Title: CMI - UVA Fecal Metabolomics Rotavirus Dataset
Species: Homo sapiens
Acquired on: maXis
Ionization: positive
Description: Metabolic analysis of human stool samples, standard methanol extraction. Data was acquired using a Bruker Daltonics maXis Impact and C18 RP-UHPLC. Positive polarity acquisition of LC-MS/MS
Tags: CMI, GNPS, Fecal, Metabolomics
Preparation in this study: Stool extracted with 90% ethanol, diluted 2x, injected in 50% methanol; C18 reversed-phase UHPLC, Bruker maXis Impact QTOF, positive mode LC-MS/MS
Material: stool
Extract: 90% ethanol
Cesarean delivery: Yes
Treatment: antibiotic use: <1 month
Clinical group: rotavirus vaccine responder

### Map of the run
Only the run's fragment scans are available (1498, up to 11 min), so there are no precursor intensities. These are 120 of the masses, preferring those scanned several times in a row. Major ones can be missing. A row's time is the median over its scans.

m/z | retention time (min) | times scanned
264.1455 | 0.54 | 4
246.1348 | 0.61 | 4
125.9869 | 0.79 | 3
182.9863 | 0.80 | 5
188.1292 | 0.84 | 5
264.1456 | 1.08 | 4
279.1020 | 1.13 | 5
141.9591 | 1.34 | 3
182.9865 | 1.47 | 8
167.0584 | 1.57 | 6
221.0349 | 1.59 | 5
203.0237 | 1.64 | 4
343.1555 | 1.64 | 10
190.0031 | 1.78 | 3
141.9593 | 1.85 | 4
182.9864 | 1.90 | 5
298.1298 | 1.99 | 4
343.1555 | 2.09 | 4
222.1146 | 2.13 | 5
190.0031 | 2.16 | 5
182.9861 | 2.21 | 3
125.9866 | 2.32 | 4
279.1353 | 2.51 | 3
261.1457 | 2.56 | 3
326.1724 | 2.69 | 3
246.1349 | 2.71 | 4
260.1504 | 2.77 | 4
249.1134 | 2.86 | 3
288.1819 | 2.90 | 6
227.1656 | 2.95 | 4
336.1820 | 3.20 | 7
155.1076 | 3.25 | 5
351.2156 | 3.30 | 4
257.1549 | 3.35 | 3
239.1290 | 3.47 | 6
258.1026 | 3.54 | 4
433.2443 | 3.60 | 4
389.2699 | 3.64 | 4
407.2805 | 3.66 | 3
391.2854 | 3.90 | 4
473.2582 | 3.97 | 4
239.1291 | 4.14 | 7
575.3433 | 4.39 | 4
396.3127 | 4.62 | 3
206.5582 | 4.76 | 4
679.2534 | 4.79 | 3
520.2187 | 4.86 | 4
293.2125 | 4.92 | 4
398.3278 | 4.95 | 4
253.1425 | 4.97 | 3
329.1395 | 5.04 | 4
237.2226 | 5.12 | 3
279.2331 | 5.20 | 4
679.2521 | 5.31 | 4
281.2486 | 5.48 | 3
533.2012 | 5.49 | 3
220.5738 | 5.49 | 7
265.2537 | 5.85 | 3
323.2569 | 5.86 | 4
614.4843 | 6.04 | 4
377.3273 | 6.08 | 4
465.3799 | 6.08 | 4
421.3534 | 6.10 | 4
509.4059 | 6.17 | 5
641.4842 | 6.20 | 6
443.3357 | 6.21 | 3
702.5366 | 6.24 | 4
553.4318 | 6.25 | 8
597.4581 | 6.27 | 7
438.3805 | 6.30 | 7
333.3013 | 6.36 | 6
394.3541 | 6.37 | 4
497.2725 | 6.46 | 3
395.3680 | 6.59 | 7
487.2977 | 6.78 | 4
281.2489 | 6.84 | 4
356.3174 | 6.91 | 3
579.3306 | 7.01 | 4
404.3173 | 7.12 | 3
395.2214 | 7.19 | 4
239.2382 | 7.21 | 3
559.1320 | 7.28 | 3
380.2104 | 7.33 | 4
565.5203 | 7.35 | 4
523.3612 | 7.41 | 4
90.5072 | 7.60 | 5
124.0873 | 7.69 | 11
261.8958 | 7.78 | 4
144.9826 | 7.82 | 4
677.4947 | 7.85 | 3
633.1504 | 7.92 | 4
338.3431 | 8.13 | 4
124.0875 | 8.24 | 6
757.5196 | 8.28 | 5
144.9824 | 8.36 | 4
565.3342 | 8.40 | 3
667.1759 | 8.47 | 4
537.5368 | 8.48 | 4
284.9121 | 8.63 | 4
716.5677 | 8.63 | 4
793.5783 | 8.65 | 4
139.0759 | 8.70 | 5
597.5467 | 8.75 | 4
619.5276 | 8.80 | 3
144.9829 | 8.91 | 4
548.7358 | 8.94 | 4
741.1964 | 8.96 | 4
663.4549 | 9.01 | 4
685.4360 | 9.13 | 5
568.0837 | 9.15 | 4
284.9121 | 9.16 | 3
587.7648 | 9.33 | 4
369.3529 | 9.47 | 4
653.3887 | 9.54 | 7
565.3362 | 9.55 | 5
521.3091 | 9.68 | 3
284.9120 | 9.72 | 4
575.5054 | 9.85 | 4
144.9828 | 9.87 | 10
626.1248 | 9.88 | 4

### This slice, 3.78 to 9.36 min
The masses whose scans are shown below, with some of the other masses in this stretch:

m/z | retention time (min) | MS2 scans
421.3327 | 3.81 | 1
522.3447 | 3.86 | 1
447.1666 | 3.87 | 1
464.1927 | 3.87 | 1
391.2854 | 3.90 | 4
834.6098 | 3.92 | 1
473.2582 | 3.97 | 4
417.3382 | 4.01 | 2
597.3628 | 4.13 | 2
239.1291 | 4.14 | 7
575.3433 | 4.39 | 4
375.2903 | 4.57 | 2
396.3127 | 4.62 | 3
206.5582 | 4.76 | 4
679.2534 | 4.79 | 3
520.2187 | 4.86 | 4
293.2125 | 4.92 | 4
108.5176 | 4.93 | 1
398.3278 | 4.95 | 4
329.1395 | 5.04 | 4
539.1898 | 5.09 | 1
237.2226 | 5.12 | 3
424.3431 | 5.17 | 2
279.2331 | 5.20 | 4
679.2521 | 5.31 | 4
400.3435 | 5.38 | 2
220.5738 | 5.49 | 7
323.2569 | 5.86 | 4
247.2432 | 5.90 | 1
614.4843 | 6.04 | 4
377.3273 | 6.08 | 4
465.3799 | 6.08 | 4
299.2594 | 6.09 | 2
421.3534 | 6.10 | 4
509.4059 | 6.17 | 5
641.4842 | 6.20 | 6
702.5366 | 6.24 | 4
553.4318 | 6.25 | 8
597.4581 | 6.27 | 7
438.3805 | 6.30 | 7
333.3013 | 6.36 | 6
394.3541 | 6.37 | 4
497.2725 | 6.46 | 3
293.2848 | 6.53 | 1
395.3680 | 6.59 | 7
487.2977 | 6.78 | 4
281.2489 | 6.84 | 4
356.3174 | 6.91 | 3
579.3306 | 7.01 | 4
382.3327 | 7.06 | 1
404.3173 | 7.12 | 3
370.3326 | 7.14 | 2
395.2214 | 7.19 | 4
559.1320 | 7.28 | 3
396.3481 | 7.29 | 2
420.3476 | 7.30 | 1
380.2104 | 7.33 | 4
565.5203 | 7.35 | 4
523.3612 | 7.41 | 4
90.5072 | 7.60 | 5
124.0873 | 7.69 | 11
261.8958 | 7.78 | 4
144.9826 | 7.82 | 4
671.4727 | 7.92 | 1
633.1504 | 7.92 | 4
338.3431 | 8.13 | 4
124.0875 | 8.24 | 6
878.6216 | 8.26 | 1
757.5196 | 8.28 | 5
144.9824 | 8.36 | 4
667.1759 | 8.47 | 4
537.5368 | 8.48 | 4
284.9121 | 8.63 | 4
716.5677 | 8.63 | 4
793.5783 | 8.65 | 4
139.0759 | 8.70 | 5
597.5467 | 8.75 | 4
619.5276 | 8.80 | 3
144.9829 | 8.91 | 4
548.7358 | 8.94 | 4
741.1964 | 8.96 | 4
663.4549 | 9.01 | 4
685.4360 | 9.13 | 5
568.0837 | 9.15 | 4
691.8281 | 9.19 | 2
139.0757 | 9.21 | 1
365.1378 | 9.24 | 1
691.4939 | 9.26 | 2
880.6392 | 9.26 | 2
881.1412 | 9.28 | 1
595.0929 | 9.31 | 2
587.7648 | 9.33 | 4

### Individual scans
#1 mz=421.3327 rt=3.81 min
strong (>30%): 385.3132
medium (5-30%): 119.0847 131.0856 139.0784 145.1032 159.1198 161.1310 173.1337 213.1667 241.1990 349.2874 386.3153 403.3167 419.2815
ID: Ion formula C26H45O4+; adduct and structure open. Likely class: Steroids and steroid derivatives.
Ranked candidates: Obeticholic acid, CCC1C(O)C2C3CCC(C(C)CCC(=O)O)C3(C)CCC2C2(C)CCC(O)CC12 as [M+H]+, p=18%; CCC1(O)CC2CC(O)CCC2(C)C2CCC3(C)C(C(C)CCC(=O)O)CCC3C21 as [M+H]+, p=10%; CC(CCC(O)CCO)C1CCC2C3C(O)CC4CC(O)CCC4(C)C3CC(O)C12C as [M+H-H2O]+, p=3%; none of these, p=69%
Peak assignments: m/z 131.0856 C10H11+; m/z 173.1337 C13H17+; m/z 385.3132 C26H41O2+ (loss of 2 H2O)

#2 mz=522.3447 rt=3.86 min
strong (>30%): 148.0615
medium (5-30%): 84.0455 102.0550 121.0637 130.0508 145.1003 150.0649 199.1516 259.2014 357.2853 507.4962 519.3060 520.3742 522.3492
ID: Ion formula C29H48NO7+; adduct and structure open.
Peak assignments: m/z 84.0455 C4H6NO+; m/z 102.0550 C4H8NO2+; m/z 130.0508 C5H8NO3+; m/z 148.0615 C5H10NO4+; m/z 522.3492 C29H48NO7+ precursor

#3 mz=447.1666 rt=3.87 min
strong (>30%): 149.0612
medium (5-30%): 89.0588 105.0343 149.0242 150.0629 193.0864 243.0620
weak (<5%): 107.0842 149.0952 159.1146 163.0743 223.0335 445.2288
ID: Ion formula C23H27O9+; adduct and structure open. This ion alone may not settle the call.
Peak assignments: m/z 105.0343 C7H5O+; m/z 149.0242 C8H5O3+; m/z 149.0612 C9H9O2+; m/z 193.0864 C11H13O3+

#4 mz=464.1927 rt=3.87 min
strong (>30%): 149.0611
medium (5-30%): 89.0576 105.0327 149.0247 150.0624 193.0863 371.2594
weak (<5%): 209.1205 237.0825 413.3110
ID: Ion C23H30NO9+, likely [M+NH4]+ of C23H26O9; structure open. Likely class: Benzene and substituted derivatives.
Ranked candidates for C23H26O9 [M+NH4]+: O=C(OCCOCCOC(=O)c1ccccc1C(=O)OCCOCCO)c1ccccc1 (in silico), p=23%; none of these, p=77%
Peak assignments: m/z 149.0247 C8H5O3+; m/z 149.0611 C9H9O2+; m/z 193.0863 C11H13O3+

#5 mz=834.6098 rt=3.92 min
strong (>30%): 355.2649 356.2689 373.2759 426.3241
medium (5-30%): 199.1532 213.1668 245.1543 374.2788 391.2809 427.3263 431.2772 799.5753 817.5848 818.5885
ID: Ion formula C48H84NO10+; adduct and structure open. Likely class: Steroids and steroid derivatives.
Peak assignments: m/z 245.1543 C16H21O2+; m/z 355.2649 C24H35O2+; m/z 373.2759 C24H37O3+; m/z 426.3241 C24H44NO5+; m/z 431.2772 C33H35+; m/z 799.5753 C48H79O9+ (loss of H2O + NH3); m/z 817.5848 C48H81O10+ (loss of NH3)

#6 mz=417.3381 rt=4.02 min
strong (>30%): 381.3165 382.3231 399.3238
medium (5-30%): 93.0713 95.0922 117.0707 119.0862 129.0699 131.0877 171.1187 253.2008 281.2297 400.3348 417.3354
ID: Ion formula C27H45O3+; adduct and structure open. Likely class: Steroids and steroid derivatives.
Peak assignments: m/z 93.0713 C7H9+; m/z 117.0707 C9H9+; m/z 119.0862 C9H11+; m/z 129.0699 C10H9+; m/z 381.3165 C27H41O+ (loss of 2 H2O); m/z 382.3231 C27H42O+•; m/z 400.3348 C27H44O2+•; m/z 417.3354 C27H45O3+ precursor

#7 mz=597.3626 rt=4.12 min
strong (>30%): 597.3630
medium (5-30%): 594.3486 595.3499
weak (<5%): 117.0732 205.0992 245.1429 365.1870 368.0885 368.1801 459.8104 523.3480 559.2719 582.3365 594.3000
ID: Formula: undetermined. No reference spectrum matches.

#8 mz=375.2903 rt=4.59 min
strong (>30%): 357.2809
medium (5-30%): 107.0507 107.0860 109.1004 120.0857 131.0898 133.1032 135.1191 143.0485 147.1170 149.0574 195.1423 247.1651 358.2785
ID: Ion formula C24H39O3+; adduct and structure open. Likely class: Steroids and steroid derivatives.
Peak assignments: m/z 107.0860 C8H11+; m/z 147.1170 C11H15+; m/z 357.2809 C24H37O2+ (loss of H2O)

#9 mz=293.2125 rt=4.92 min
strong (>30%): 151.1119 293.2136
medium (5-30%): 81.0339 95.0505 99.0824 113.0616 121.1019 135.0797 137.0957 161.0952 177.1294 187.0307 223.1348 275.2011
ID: Ion formula C18H29O3+; adduct and structure open.
Ranked candidates for C18H28O3 [M+H]+: Mueggelone, CCC=CCC1OC1C=CC1CCCCCCCC(=O)O1, p=16%; none of these, p=84%
Peak assignments: m/z 81.0339 C5H5O+; m/z 95.0505 C6H7O+ (loss of C12H22O2); m/z 121.1019 C9H13+ (loss of C9H16O3); m/z 137.0957 C9H13O+ (loss of C9H16O2); m/z 151.1119 C10H15O+ (loss of C8H14O2); m/z 223.1348 C13H19O3+ (loss of C5H10); m/z 275.2011 C18H27O2+ (loss of H2O); m/z 293.2136 C18H29O3+ precursor

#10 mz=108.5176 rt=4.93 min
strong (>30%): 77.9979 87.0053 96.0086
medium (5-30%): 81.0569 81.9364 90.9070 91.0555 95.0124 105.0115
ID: Formula: undetermined. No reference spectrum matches.

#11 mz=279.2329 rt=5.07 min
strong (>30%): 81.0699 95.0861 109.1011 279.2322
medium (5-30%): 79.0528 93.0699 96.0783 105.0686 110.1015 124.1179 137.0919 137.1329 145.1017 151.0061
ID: Ion formula C18H31O2+; adduct and structure open.
Peak assignments: m/z 81.0699 C6H9+ (loss of C12H22O2); m/z 93.0699 C7H9+ (loss of C11H22O2); m/z 95.0861 C7H11+ (loss of C11H20O2); m/z 109.1011 C8H13+ (loss of C10H18O2); m/z 137.1329 C10H17+ (loss of C8H14O2); m/z 145.1017 C11H13+; m/z 279.2322 C18H31O2+ precursor

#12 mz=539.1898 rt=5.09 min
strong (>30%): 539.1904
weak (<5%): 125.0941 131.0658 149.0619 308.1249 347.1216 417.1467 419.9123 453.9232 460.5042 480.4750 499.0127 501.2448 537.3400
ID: Ion formula C27H32NaO10+; adduct and structure open. This ion alone may not settle the call.

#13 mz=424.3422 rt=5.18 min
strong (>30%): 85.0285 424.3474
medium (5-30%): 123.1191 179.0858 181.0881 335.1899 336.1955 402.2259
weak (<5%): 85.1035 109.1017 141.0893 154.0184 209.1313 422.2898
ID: Lipid: CAR 18:2 (C25H45NO4, [M+H]+). The chain is known only by its carbons and double bonds.
Peak assignments: m/z 85.0285 C4H5O2+; m/z 109.1017 C8H13+; m/z 179.0858 C14H11+; m/z 424.3474 C25H46NO4+ precursor

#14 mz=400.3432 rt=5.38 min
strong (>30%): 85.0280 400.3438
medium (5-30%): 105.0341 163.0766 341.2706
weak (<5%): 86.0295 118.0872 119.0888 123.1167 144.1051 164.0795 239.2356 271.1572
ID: Ion formula C23H46NO4+; adduct and structure open. Likely class: Fatty Acyls.
Peak assignments: m/z 85.0280 C4H5O2+; m/z 105.0341 C7H5O+; m/z 118.0872 C5H12NO2+; m/z 123.1167 C9H15+; m/z 163.0766 C10H11O2+; m/z 341.2706 C20H37O4+ (loss of C3H9N); m/z 400.3438 C23H46NO4+ precursor

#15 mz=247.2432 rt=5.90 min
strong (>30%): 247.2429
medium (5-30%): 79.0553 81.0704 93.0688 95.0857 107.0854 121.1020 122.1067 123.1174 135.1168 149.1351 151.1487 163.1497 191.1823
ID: Ion formula C18H31+; adduct and structure open.
Peak assignments: m/z 79.0553 C6H7+ (loss of C12H24); m/z 81.0704 C6H9+ (loss of C12H22); m/z 95.0857 C7H11+ (loss of C11H20); m/z 107.0854 C8H11+ (loss of C10H20); m/z 121.1020 C9H13+ (loss of C9H18); m/z 123.1174 C9H15+ (loss of C9H16); m/z 135.1168 C10H15+ (loss of C8H16); m/z 151.1487 C11H19+ (loss of C7H12); m/z 163.1497 C12H19+ (loss of C6H12); m/z 247.2429 C18H31+ precursor

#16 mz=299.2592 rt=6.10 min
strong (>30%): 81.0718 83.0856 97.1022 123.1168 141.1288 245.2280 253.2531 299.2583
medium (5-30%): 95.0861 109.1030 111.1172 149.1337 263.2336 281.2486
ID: Ion formula C18H35O3+; adduct and structure open.
Peak assignments: m/z 83.0856 C6H11+; m/z 95.0861 C7H11+; m/z 97.1022 C7H13+; m/z 111.1172 C8H15+ (loss of C10H20O3); m/z 123.1168 C9H15+ (loss of C9H20O3); m/z 141.1288 C9H17O+ (loss of C9H18O2); m/z 149.1337 C11H17+; m/z 245.2280 C18H29+ (loss of 3 H2O); m/z 253.2531 C17H33O+ (loss of CH2O2); m/z 281.2486 C18H33O2+ (loss of H2O); m/z 299.2583 C18H35O3+ precursor

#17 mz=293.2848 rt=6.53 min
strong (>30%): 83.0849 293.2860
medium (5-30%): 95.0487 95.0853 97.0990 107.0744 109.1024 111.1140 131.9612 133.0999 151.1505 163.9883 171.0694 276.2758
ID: Best ion formula, uncertain: C20H37O+.

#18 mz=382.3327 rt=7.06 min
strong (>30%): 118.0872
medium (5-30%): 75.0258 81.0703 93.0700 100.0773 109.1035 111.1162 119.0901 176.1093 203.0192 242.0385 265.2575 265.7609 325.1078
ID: Ion C23H44NO3+, likely [M+H]+ of C23H43NO3; structure open. Likely class: Carboxylic acids and derivatives.
Peak assignments: m/z 81.0703 C6H9+; m/z 93.0700 C7H9+; m/z 118.0872 C5H12NO2+

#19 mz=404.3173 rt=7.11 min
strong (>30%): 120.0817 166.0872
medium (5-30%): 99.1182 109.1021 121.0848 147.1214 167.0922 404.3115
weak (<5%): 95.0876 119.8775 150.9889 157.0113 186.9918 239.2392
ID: Best ion formula, uncertain: C23H43NNaO3+. This ion alone may not settle the call.
Peak assignments: m/z 99.1182 C7H15+; m/z 109.1021 C8H13+; m/z 120.0817 C8H10N+; m/z 166.0872 C9H12NO2+; m/z 239.2392 C16H31O+ (loss of C7H12NNaO2); m/z 404.3115 C23H43NNaO3+ precursor

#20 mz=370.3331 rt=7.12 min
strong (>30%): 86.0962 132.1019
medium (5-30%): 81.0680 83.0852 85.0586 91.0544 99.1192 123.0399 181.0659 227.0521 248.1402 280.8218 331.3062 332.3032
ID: Ion formula C22H44NO3+; adduct and structure open.
Peak assignments: m/z 83.0852 C6H11+; m/z 86.0962 C5H12N+; m/z 91.0544 C7H7+; m/z 132.1019 C6H14NO2+

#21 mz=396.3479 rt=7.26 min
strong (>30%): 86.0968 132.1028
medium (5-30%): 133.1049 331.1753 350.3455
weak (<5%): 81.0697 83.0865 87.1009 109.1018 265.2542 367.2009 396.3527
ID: Tentative: FA 18:1 amide of leucine (C24H45NO3, [M+H]+). (N-acyl amide).
Peak assignments: m/z 81.0697 C6H9+; m/z 83.0865 C6H11+; m/z 86.0968 C5H12N+; m/z 109.1018 C8H13+; m/z 132.1028 C6H14NO2+; m/z 265.2542 C18H33O+ (loss of C6H13NO2); m/z 396.3527 C24H46NO3+ precursor

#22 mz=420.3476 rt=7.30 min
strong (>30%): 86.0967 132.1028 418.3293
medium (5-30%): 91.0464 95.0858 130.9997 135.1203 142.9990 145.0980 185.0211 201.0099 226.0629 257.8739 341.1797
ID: Best ion formula, uncertain: C26H46NO3+. Some main peaks are unassigned, so the spectrum may be mixed.

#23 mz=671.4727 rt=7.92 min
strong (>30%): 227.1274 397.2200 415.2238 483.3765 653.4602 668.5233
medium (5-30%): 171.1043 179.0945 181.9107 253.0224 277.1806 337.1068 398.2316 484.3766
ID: Best ion formula, uncertain: C37H67O10+. This scan alone may not settle the call. Some main peaks are unassigned, so the spectrum may be mixed.

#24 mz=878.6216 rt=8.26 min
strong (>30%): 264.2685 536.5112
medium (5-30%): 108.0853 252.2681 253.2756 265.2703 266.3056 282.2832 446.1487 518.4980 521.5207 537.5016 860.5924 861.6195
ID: Tentatively the lipid Hex2Cer 34:1;O3 (C46H87NO14, [M+H]+). This scan alone may not settle the call.
Peak assignments: m/z 264.2685 C18H34N+; m/z 518.4980 C34H64NO2+; m/z 861.6195 C46H87NO13+•

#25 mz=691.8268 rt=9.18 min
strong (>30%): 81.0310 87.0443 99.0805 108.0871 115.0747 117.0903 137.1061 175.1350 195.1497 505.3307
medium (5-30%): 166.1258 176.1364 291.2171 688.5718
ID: Low-mass fragments fit 87.0443 C4H7O2+. Formula: undetermined. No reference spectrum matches.

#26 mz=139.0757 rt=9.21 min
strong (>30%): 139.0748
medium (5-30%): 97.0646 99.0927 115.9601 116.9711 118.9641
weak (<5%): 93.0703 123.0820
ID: Ion C8H11O2+, likely [M+H]+ of C8H10O2; structure open.

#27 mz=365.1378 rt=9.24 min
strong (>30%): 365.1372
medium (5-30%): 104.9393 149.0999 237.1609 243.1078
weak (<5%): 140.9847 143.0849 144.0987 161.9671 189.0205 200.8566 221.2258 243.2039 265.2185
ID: Best ion formula, uncertain: C20H22NaO5+. This scan alone may not settle the call.

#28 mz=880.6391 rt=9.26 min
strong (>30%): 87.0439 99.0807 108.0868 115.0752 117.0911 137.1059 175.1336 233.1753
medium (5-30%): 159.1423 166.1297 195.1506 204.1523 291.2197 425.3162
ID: Low-mass fragments fit 87.0439 C4H7O2+. Formula: undetermined. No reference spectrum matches.

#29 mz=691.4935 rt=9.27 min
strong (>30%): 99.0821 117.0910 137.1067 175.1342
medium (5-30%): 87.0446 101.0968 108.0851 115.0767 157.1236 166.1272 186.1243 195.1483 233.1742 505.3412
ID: Low-mass fragments fit 157.1236 C9H17O2+, 115.0767 C6H11O2+, 101.0968 C6H13O+, 87.0446 C4H7O2+. Formula: undetermined. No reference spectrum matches.

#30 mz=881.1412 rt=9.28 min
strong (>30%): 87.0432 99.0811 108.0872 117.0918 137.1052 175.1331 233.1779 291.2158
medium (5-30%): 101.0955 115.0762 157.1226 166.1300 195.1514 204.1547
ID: Low-mass fragments fit 117.0918 C6H13O2+, 115.0762 C6H11O2+, 99.0811 C6H11O+. Formula: undetermined. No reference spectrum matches.

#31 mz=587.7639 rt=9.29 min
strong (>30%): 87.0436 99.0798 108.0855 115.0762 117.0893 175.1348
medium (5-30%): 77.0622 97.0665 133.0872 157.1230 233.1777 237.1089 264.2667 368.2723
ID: Low-mass fragments fit 157.1230 C9H17O2+, 133.0872 C6H13O3+, 115.0762 C6H11O2+, 87.0436 C4H7O2+. Possible markers: 133.0872 (polyethylene glycol unit). Formula: undetermined. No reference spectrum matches.

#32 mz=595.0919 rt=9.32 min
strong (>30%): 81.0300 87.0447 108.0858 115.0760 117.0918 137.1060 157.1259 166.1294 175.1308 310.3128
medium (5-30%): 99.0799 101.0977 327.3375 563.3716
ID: Low-mass fragments fit 117.0918 C6H13O2+, 115.0760 C6H11O2+, 87.0447 C4H7O2+. Formula: undetermined. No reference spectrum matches.

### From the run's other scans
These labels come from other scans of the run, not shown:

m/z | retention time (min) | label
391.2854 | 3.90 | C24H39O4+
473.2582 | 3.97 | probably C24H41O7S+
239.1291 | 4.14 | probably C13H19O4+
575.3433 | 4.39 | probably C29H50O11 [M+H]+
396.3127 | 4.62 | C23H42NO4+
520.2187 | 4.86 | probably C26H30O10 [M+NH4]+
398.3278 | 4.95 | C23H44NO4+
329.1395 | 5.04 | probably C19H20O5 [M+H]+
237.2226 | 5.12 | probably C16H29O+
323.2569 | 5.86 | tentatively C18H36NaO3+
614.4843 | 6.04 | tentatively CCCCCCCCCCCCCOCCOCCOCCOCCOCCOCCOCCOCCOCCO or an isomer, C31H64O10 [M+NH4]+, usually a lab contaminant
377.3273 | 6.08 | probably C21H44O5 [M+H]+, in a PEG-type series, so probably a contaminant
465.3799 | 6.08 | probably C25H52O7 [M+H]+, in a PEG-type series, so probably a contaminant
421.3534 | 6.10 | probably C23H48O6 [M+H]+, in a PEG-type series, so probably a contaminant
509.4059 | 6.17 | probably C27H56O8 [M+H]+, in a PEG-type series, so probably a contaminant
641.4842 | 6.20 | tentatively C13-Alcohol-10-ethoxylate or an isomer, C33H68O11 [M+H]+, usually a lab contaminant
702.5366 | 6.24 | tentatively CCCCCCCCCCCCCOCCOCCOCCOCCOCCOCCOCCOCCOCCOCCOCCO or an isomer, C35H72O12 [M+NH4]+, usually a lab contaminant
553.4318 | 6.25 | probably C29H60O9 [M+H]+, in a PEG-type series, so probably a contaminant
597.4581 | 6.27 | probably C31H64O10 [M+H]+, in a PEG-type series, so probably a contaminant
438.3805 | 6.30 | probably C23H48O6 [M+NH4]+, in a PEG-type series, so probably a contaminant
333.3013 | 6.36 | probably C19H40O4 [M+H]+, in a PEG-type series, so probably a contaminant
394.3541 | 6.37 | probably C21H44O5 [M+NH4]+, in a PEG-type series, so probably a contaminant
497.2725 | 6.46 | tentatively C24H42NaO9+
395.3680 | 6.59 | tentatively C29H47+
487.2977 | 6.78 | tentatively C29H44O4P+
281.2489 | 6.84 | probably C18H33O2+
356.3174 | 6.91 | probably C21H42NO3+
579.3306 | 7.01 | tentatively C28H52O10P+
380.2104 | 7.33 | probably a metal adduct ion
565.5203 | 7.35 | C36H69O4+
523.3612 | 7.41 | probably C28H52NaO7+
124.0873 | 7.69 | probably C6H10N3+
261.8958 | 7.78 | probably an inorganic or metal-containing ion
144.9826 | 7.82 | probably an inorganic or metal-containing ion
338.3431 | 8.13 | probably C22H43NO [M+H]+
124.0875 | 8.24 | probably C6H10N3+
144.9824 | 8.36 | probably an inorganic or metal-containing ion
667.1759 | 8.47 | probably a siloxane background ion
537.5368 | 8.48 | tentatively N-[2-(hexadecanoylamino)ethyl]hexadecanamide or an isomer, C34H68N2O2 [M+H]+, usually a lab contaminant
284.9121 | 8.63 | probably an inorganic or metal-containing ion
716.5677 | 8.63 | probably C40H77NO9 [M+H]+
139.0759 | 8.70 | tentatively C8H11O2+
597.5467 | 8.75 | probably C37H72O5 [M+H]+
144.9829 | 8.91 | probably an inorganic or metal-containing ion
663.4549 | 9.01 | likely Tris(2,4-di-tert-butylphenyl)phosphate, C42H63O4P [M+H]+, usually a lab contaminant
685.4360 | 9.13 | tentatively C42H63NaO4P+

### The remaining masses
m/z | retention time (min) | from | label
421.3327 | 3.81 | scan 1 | C26H45O4+
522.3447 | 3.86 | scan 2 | C29H48NO7+
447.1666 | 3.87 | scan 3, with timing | probably [M+H]+ of the molecule that gives 464.1927 (C23H26O9)
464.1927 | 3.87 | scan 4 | probably C23H26O9 [M+NH4]+
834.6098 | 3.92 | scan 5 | C48H84NO10+
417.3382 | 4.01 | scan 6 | C27H45O3+
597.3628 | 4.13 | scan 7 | unknown
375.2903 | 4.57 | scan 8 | C24H39O3+
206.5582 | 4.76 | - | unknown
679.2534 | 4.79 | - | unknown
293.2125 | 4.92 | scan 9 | C18H29O3+
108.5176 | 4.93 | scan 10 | unknown
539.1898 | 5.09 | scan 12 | probably C27H32NaO10+
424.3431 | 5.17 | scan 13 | CAR 18:2, C25H45NO4 [M+H]+
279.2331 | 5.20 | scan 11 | C18H31O2+
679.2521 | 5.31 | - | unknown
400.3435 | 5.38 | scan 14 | C23H46NO4+
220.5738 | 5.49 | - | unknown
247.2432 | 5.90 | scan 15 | C18H31+
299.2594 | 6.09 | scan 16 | C18H35O3+
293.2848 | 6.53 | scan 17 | tentatively C20H37O+
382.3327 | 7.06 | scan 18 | probably C23H43NO3 [M+H]+
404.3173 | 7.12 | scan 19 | tentatively C23H43NNaO3+
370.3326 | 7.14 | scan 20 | C22H44NO3+
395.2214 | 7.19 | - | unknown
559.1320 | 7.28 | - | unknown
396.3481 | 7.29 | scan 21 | tentatively FA 18:1 amide of leucine or an isomer, C24H45NO3 [M+H]+
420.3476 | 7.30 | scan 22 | tentatively C26H46NO3+ (the spectrum may be mixed)
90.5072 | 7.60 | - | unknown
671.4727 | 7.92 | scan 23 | tentatively C37H67O10+ (the spectrum may be mixed)
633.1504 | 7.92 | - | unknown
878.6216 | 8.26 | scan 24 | tentatively Hex2Cer 34:1;O3, C46H87NO14 [M+H]+
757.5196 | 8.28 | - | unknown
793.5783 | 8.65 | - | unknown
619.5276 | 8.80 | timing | probably [M+Na]+ of the molecule that gives 597.5467 (C37H72O5)
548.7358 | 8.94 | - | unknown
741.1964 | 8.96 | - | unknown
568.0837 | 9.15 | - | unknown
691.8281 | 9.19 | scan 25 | unknown
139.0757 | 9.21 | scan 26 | probably C8H10O2 [M+H]+
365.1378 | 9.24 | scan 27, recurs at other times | tentatively C20H22NaO5+ (perhaps background, or a peak's tail)
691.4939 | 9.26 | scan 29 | unknown
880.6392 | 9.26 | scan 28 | unknown
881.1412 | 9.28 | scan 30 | unknown
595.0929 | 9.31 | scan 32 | unknown
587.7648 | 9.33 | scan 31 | unknown

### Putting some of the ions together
- At 3.87 min, 2 masses probably come from one molecule, C23H26O9: 464.1927 [M+NH4]+ and 447.1666 [M+H]+.
- At 8.75 min, 2 masses probably come from one molecule, C37H72O5: 597.5467 [M+H]+ and 619.5276 [M+Na]+.